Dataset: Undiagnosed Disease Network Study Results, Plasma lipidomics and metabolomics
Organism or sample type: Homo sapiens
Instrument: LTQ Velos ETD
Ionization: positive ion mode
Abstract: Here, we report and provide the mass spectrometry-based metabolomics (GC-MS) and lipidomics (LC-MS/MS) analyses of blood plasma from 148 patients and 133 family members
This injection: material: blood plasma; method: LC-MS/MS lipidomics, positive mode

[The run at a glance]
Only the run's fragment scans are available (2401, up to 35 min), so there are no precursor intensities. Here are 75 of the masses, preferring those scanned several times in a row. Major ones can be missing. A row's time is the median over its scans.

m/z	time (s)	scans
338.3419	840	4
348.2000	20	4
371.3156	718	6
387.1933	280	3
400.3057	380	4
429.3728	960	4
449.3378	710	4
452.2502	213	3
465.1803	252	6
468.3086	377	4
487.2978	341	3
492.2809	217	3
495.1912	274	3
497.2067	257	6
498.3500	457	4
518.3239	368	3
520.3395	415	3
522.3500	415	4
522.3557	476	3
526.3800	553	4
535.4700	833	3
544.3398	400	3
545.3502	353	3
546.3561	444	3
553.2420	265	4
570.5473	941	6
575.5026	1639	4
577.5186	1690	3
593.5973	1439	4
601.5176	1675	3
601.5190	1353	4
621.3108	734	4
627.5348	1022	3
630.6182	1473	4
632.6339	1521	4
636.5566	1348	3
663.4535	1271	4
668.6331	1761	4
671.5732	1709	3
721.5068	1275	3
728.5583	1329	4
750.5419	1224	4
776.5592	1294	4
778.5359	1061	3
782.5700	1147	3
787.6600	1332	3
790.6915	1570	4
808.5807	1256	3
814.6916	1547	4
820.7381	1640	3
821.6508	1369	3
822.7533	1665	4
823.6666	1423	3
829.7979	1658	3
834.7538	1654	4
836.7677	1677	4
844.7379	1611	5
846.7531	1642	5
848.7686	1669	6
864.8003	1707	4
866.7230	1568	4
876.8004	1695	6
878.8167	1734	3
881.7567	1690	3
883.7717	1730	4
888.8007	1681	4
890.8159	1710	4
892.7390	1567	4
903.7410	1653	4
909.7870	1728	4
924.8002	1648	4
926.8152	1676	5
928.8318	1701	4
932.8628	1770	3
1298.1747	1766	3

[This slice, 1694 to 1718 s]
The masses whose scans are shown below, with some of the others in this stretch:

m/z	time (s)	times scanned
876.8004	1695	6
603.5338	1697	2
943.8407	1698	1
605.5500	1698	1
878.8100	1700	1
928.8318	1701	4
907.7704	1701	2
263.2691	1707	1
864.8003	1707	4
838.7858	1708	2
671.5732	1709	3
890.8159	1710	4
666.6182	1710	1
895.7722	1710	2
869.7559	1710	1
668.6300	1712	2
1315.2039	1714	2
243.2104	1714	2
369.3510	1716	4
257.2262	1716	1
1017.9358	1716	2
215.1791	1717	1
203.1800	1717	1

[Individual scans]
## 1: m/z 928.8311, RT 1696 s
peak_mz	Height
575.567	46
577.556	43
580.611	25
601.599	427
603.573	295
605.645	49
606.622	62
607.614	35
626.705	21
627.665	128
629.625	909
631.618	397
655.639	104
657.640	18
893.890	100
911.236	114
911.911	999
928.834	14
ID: Tentative composition C59H110NO6+.

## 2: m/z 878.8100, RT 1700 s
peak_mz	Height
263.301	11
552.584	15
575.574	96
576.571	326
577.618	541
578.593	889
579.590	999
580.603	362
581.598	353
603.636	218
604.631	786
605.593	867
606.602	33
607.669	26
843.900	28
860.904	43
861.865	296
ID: Tentative composition C55H106NO6+. The selected precursor is its M+2 isotope peak.

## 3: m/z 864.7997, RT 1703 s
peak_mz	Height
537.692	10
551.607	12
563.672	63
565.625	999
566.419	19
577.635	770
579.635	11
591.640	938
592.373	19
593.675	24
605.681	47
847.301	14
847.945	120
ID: The ion is C54H106NO6+. This scan alone may not settle the call.

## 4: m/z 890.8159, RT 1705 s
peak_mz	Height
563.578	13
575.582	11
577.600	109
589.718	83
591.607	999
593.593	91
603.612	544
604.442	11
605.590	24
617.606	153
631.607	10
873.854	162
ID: Tentative composition C56H108NO6+.

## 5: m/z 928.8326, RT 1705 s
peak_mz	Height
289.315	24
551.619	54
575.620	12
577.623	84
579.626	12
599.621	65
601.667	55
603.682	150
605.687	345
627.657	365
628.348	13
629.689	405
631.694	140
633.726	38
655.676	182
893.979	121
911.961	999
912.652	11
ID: Tentative composition C59H110NO6+.

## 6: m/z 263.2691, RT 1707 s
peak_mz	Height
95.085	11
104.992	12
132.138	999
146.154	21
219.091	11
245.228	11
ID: Tentative composition C14H35N2O2+. Confidence 0.74.

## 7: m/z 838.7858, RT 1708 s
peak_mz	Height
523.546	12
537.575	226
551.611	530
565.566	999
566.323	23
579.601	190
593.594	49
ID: Tentative composition C52H104NO6+.

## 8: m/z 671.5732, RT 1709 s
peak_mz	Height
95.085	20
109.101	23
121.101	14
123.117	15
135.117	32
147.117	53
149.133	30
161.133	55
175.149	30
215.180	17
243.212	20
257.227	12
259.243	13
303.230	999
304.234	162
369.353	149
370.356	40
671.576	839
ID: Tentatively the lipid CE 18:2 (C45H76O2, [M+Na]+). Confidence 0.57.

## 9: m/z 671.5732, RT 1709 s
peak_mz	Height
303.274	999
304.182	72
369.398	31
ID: The ion is C45H76NaO2+. This scan alone may not settle the call. Much of the strong signal is not assigned to this ion.

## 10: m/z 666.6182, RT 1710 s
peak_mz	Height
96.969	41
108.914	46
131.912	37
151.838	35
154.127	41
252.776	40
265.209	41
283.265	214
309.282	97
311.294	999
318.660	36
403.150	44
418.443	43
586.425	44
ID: Elutes with scan 8, and the two masses fit one molecule, C45H76O2, as [M+Na]+ there and [M+NH4]+ here. Likely the lipid CE 18:2 (C45H76O2, [M+NH4]+). This scan alone may not settle the call. Confidence 0.88.

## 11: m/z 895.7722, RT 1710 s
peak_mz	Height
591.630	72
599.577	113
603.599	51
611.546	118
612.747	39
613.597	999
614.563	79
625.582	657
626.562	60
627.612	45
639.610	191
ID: The ion is C56H104NaO6+. This scan alone may not settle the call.

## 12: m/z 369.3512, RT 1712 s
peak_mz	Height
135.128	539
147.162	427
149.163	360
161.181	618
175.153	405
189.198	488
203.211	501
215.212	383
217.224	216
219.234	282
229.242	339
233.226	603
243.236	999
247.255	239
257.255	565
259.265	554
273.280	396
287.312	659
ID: The ion is C27H45+. This scan alone may not settle the call. Much of the strong signal is not assigned to this ion.

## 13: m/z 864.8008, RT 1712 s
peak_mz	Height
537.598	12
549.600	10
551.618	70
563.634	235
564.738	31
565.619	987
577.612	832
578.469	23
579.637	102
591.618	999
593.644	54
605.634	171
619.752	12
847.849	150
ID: The ion is C54H106NO6+. This scan alone may not settle the call.

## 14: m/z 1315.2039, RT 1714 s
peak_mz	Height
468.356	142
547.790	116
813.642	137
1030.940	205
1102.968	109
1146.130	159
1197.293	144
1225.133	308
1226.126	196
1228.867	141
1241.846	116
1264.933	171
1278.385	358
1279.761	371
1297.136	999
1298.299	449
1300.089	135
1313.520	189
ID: The ion is C90H156NO4+. This ion alone may not settle the call.

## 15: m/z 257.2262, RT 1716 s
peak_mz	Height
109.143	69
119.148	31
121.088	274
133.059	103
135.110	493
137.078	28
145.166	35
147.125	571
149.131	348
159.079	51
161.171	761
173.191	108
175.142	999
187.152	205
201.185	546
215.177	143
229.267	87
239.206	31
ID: The ion is C19H29+. This scan alone may not settle the call. Much of the strong signal is not assigned to this ion.

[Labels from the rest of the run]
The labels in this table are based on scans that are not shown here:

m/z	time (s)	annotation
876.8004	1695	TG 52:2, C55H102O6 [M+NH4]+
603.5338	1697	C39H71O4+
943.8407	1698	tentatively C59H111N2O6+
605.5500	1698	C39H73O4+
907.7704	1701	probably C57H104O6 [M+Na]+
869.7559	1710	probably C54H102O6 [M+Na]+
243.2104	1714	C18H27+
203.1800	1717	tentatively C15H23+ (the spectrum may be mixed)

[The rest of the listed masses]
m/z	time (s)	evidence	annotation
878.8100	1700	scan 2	perhaps an isotope peak of C55H106NO6+
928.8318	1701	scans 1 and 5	tentatively C59H110NO6+
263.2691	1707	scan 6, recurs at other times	tentatively C14H35N2O2+ (perhaps background, or a peak's tail)
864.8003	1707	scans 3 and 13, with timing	probably [M+NH4]+ of the molecule that gives 869.7559 (C54H102O6)
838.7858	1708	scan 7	tentatively C52H104NO6+
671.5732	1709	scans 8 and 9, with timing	probably [M+Na]+ of the molecule that gives 666.6182 (likely CE 18:2)
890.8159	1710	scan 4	tentatively C56H108NO6+
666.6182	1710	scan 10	likely CE 18:2, C45H76O2 [M+NH4]+
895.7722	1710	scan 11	probably C56H104NaO6+
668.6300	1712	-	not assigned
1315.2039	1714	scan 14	probably C90H156NO4+
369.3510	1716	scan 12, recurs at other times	probably C27H45+ (the spectrum may be mixed) (perhaps background, or a peak's tail)
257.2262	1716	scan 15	probably C19H29+ (the spectrum may be mixed)
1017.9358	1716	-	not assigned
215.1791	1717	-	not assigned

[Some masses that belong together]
- At 1710 s, 2 masses probably come from one molecule, likely CE 18:2 (C45H76O2): 666.6182 [M+NH4]+ and 671.5732 [M+Na]+.
- At 1710 s, 2 masses probably come from one molecule, C54H102O6: 869.7559 [M+Na]+ and 864.8003 [M+NH4]+.